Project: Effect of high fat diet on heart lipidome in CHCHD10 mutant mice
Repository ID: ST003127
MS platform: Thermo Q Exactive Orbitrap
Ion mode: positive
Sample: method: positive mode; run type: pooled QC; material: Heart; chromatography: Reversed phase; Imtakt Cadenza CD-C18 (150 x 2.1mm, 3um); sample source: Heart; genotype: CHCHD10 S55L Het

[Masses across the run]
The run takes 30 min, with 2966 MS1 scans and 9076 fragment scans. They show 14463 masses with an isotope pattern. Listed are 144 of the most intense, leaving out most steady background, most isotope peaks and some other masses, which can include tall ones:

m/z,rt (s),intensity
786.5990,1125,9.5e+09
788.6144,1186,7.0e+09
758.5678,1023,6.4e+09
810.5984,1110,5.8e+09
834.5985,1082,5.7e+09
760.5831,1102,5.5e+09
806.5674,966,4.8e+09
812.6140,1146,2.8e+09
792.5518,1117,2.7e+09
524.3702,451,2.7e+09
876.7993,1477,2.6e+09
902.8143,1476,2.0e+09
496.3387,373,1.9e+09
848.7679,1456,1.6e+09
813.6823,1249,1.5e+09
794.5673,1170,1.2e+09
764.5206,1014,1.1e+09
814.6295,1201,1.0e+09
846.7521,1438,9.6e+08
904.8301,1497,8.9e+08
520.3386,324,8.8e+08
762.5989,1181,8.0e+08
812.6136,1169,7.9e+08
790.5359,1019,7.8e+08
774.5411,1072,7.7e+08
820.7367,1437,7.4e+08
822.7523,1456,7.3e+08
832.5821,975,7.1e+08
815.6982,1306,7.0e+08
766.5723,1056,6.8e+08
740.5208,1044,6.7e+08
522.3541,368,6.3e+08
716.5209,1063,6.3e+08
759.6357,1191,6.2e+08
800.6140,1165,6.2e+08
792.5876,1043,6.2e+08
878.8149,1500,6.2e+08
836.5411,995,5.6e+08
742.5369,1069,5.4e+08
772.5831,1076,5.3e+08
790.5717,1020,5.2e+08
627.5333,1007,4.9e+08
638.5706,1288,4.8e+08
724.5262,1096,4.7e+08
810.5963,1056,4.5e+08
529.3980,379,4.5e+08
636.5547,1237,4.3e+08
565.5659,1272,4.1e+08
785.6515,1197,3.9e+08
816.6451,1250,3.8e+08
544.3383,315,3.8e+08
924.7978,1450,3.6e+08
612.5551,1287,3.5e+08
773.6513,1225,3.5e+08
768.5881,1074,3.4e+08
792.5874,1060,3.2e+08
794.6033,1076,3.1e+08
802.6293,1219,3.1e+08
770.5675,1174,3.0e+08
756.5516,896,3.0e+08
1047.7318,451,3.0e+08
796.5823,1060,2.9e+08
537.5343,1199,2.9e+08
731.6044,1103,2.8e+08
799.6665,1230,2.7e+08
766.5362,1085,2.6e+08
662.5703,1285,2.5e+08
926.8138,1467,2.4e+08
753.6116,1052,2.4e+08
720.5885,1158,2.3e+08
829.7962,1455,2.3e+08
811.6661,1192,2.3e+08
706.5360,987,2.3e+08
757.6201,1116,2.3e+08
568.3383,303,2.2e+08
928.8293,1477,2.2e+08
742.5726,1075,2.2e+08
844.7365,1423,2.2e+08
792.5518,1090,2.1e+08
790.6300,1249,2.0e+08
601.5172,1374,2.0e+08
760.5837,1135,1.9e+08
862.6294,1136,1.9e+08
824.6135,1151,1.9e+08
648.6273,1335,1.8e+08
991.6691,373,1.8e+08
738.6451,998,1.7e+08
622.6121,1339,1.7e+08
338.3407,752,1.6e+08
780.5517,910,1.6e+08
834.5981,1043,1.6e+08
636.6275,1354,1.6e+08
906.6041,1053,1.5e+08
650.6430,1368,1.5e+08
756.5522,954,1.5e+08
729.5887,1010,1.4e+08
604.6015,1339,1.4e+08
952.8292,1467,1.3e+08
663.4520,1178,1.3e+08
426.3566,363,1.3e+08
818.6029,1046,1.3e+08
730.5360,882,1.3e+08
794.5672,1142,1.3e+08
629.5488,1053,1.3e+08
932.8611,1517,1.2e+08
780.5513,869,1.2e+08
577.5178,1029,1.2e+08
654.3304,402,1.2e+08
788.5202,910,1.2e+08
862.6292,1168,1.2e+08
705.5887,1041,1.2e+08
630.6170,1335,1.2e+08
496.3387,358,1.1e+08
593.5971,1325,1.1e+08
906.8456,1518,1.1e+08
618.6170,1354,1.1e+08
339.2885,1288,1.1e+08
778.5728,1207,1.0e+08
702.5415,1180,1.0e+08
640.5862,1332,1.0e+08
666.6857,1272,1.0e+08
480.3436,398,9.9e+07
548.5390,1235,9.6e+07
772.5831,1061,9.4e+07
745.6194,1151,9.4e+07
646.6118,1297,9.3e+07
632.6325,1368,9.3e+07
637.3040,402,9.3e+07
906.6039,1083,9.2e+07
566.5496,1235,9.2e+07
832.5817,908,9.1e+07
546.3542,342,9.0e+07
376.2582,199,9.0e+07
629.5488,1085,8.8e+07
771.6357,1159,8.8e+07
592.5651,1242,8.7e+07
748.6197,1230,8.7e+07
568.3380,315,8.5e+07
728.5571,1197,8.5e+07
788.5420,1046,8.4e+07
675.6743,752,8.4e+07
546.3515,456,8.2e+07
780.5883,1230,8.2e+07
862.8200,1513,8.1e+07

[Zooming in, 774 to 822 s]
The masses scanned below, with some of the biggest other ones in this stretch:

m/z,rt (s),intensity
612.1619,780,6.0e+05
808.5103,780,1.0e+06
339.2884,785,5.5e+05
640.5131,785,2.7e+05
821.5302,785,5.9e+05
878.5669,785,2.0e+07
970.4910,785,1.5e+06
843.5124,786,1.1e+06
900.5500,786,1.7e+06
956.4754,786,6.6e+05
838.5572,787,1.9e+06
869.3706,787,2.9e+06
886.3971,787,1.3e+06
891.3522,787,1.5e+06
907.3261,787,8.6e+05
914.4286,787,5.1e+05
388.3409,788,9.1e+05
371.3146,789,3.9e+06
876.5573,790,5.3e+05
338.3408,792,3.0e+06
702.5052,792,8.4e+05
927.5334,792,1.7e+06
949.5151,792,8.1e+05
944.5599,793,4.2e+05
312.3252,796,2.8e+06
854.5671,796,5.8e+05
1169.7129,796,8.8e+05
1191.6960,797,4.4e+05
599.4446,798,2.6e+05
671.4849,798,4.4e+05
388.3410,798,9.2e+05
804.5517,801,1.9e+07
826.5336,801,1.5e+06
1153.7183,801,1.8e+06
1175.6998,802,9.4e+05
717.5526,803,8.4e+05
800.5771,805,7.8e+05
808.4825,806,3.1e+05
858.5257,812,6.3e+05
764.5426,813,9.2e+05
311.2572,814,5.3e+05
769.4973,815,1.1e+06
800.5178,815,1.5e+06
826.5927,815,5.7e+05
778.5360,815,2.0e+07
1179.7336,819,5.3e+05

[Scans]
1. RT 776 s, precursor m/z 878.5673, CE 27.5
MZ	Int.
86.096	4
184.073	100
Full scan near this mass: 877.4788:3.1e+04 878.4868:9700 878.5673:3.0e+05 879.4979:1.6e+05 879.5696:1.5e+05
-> phosphatidylcholine; PC 44:12; C52H80NO8P; [M+H]+.

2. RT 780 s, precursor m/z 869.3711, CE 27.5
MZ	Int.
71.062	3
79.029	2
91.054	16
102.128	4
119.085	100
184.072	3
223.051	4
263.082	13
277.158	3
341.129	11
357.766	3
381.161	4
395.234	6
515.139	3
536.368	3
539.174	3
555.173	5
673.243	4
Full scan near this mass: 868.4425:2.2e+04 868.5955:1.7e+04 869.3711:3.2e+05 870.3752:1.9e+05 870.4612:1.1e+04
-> Best ion formula, uncertain: C53H59O7P2+. Confidence 0.53.

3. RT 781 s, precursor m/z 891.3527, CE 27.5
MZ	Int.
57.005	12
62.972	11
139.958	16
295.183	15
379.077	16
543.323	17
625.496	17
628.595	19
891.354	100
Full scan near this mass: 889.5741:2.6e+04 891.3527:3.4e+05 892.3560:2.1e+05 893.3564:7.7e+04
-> Elutes with scan 2, and the two masses fit one molecule, C53H58O7P2, as [M+H]+ there and [M+Na]+ here. The ion is then C53H58NaO7P2+.

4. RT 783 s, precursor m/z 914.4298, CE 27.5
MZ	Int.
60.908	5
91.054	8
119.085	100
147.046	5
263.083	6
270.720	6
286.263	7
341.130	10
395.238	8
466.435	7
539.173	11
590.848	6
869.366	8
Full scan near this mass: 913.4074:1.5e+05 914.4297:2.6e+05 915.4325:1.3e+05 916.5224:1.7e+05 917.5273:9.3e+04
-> Fragments with one fitting formula: 119.085 C9H11+, 91.054 C7H7+. No confident formula. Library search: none.

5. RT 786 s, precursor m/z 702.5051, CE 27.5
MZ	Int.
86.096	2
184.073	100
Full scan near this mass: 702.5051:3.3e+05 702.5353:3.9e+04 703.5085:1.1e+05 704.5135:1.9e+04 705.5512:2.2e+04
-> PC 30:2, C38H72NO8P, [M+H]+; phosphatidylcholine by its class-specific fragments.

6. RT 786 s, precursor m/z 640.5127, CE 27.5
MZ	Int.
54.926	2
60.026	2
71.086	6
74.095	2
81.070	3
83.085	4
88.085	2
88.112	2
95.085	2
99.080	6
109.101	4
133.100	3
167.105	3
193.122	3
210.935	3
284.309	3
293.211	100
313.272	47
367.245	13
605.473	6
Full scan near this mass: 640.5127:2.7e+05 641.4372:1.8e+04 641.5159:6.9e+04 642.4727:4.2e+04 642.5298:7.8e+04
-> Likely formula C37H66O7 ([M+NH4]+, ion C37H70NO7+). Confidence 0.94.

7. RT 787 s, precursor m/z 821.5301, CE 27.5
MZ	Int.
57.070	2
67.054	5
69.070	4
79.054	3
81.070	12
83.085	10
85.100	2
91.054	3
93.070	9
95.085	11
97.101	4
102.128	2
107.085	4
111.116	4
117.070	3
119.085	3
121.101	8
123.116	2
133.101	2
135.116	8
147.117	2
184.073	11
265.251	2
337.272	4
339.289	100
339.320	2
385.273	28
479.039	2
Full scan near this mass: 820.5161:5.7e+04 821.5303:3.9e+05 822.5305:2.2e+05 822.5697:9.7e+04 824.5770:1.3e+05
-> Likely formula C46H77O10P ([M+H]+, ion C46H78O10P+). Confidence 0.76.

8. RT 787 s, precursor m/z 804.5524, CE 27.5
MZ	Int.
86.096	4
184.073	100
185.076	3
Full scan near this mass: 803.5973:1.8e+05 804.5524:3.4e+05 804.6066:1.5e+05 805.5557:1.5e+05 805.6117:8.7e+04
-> Lipid PC 38:7 (C46H78NO8P, [M+H]+); chains and positions are not fixed. Confidence 1.00.

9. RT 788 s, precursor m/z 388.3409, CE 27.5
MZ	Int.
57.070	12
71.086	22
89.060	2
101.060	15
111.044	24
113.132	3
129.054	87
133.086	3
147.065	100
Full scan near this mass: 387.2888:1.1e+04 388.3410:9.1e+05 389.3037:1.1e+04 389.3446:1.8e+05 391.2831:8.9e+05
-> Composition C22H46NO4+; not identified further. Confidence 1.00.

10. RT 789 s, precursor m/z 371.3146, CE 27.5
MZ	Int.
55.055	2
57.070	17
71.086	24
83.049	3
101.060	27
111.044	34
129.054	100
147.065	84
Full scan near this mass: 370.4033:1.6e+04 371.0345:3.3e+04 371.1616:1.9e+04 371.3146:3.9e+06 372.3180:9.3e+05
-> [M+H]+, C22H42O4, C(CC)CC(CC)COC(=O)CCCCC(=O)OCC(CC)CCCC, Di(2-ethylhexyl) adipate [level 2]

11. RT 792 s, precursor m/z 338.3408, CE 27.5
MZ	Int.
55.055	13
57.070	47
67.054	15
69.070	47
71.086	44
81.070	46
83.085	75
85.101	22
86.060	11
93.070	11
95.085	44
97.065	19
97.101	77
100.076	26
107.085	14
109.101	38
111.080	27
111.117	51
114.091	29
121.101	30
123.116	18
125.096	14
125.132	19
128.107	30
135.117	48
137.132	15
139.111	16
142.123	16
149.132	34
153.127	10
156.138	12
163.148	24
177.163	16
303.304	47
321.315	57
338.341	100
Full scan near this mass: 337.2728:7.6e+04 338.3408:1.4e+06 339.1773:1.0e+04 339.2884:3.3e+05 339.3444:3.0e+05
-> C22H43NO, seen as [M+H]+: FA 22:1 amide.

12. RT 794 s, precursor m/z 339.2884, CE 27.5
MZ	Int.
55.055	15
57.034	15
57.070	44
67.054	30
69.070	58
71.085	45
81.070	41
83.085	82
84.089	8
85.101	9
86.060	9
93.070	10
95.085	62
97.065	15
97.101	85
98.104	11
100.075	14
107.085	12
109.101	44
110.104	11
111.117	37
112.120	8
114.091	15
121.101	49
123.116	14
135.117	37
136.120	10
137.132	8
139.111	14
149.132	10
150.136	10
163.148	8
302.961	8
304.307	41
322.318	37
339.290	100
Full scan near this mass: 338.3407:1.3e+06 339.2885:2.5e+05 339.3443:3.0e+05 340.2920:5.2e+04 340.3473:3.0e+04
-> Appears at about the same time as scan 7, whose fragments include this mass, so it may be a piece formed before the scan. Without that clue: Composition C21H39O3+; not identified further. Confidence 1.00.

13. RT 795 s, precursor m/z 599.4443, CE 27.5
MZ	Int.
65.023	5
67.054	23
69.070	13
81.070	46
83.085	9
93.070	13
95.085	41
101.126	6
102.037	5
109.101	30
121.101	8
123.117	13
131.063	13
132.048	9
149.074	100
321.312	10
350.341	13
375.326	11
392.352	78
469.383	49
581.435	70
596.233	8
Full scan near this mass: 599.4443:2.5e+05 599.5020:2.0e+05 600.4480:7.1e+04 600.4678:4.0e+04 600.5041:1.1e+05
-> Neutral losses: H2O to 581.435. Likely formula C33H62N2O5S ([M+H]+, ion C33H63N2O5S+). Confidence 0.87.
Candidates for C33H62N2O5S [M+H]+, with the chance of each: CCCCCCCCC=CCCCCCCCCCCCC(=O)SCCNC(=O)CCNC(=O)C(O)C(C)(C)CO (in silico) 19%; not listed 81%

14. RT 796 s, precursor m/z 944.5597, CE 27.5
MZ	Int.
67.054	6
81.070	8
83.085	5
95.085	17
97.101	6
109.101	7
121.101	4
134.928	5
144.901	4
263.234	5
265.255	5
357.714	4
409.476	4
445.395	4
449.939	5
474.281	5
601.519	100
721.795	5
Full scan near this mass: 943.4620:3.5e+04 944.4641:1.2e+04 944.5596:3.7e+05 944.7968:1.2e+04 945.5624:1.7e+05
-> Fragments with one fitting formula: 109.101 C8H13+, 97.101 C7H13+, 95.085 C7H11+, 81.070 C6H9+, 67.054 C5H7+. No confident formula. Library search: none.

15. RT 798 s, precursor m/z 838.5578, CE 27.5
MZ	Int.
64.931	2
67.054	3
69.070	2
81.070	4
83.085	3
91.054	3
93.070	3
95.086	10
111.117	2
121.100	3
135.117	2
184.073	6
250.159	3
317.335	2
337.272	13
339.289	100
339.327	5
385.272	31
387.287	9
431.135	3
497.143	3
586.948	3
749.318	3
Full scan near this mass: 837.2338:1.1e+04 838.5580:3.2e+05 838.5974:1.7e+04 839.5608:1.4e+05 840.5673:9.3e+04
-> Comes out with scan 7, and together they fit one molecule, C46H77O10P, as [M+H]+ there and [M+NH4]+ here. So this ion is probably C46H81NO10P+.

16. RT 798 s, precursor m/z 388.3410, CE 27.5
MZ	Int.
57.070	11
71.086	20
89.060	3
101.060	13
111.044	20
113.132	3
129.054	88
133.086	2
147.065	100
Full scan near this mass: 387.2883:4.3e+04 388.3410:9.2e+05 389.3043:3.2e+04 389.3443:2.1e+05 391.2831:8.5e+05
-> Composition C22H46NO4+; not identified further. Confidence 1.00.

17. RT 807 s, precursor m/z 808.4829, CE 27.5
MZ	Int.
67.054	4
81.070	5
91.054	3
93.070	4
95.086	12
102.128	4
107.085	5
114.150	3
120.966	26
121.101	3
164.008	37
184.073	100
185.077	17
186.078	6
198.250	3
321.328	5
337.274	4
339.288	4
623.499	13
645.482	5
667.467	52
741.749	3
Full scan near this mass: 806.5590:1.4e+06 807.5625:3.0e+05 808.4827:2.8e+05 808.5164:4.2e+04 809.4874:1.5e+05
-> Fragments with one fitting formula: 95.086 C7H11+, 81.070 C6H9+. No confident formula. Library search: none.

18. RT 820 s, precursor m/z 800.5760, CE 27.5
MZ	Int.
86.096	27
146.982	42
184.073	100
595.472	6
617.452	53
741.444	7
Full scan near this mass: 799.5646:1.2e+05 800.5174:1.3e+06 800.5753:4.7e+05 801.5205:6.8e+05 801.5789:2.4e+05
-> Likely formula C44H82NO9P ([M+H]+, ion C44H83NO9P+). Confidence 0.74. The spectrum may be mixed.

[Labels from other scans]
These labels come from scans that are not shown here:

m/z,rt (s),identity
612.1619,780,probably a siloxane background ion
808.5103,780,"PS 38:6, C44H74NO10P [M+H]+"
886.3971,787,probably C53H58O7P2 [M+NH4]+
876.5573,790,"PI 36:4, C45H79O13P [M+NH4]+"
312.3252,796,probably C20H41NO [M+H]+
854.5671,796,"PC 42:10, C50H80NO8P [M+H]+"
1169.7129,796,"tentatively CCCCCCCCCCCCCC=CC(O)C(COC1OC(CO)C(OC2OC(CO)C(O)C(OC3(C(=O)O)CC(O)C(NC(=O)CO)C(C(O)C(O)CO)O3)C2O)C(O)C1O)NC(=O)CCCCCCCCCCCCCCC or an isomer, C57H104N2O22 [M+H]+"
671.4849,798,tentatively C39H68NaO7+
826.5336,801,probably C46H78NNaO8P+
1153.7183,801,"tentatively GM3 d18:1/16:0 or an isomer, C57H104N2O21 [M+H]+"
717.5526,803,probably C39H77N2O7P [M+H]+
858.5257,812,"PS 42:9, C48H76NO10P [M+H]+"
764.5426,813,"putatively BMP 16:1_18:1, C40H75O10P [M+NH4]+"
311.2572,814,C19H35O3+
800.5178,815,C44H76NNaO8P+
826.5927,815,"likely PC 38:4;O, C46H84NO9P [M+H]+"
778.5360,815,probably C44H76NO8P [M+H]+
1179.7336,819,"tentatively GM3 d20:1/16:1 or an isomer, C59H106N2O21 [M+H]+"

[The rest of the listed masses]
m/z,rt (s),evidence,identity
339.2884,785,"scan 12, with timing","C21H39O3+, probably an in-source fragment of the molecule that gives 821.5302 (C46H77O10P)"
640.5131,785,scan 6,probably C37H66O7 [M+NH4]+
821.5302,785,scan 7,probably C46H77O10P [M+H]+
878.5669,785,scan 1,"PC 44:12, C52H80NO8P [M+H]+"
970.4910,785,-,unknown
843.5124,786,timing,probably [M+Na]+ of the molecule that gives 821.5302 (C46H77O10P)
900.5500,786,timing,probably [M+Na]+ of the molecule that gives 878.5669 (PC 44:12)
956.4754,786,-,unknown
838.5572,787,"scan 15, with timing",probably [M+NH4]+ of the molecule that gives 821.5302 (C46H77O10P)
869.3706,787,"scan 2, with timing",probably [M+H]+ of the molecule that gives 886.3971 (C53H58O7P2)
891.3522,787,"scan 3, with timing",probably [M+Na]+ of the molecule that gives 886.3971 (C53H58O7P2)
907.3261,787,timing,probably [M+K]+ of the molecule that gives 886.3971 (C53H58O7P2)
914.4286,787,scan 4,unknown
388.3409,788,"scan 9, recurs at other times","C22H46NO4+ (perhaps background, or a peak's tail)"
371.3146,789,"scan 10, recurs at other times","putatively Di(2-ethylhexyl) adipate, C22H42O4 [M+H]+, usually a lab contaminant (perhaps background, or a peak's tail)"
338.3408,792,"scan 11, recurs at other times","putatively FA 22:1 amide, C22H43NO [M+H]+, usually a lab contaminant (perhaps background, or a peak's tail)"
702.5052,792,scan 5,"PC 30:2, C38H72NO8P [M+H]+"
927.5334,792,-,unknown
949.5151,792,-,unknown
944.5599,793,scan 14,unknown
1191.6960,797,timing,probably [M+Na]+ of the molecule that gives 1169.7129 (C57H104N2O22)
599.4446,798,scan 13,probably C33H62N2O5S [M+H]+
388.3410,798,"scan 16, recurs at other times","C22H46NO4+ (perhaps background, or a peak's tail)"
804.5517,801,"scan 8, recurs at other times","PC 38:7, C46H78NO8P [M+H]+ (perhaps background, or a peak's tail)"
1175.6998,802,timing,probably [M+Na]+ of the molecule that gives 1153.7183 (tentatively GM3 d18:1/16:0 or an isomer)
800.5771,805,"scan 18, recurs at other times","probably C44H82NO9P [M+H]+ (the spectrum may be mixed) (perhaps background, or a peak's tail)"
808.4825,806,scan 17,unknown
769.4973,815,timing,probably [M+Na]+ of the molecule that gives 764.5426 (putatively BMP 16:1_18:1)

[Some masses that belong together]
- At 785 s, 2 masses probably come from one molecule, PC 44:12 (C52H80NO8P): 878.5669 [M+H]+ and 900.5500 [M+Na]+.
- At 785 s, 4 masses probably come from one molecule, C46H77O10P: 821.5302 [M+H]+, 843.5124 [M+Na]+, 838.5572 [M+NH4]+ and 339.2884 fragment.
- At 787 s, 4 masses probably come from one molecule, C53H58O7P2: 886.3971 [M+NH4]+, 869.3706 [M+H]+, 891.3522 [M+Na]+ and 907.3261 [M+K]+.
- At 796 s, 2 masses probably come from one molecule, tentatively CCCCCCCCCCCCCC=CC(O)C(COC1OC(CO)C(OC2OC(CO)C(O)C(OC3(C(=O)O)CC(O)C(NC(=O)CO)C(C(O)C(O)CO)O3)C2O)C(O)C1O)NC(=O)CCCCCCCCCCCCCCC or an isomer (C57H104N2O22): 1169.7129 [M+H]+ and 1191.6960 [M+Na]+.
- At 801 s, 2 masses probably come from one molecule, tentatively GM3 d18:1/16:0 or an isomer (C57H104N2O21): 1153.7183 [M+H]+ and 1175.6998 [M+Na]+.
- At 813 s, 2 masses probably come from one molecule, putatively BMP 16:1_18:1 (C40H75O10P): 764.5426 [M+NH4]+ and 769.4973 [M+Na]+.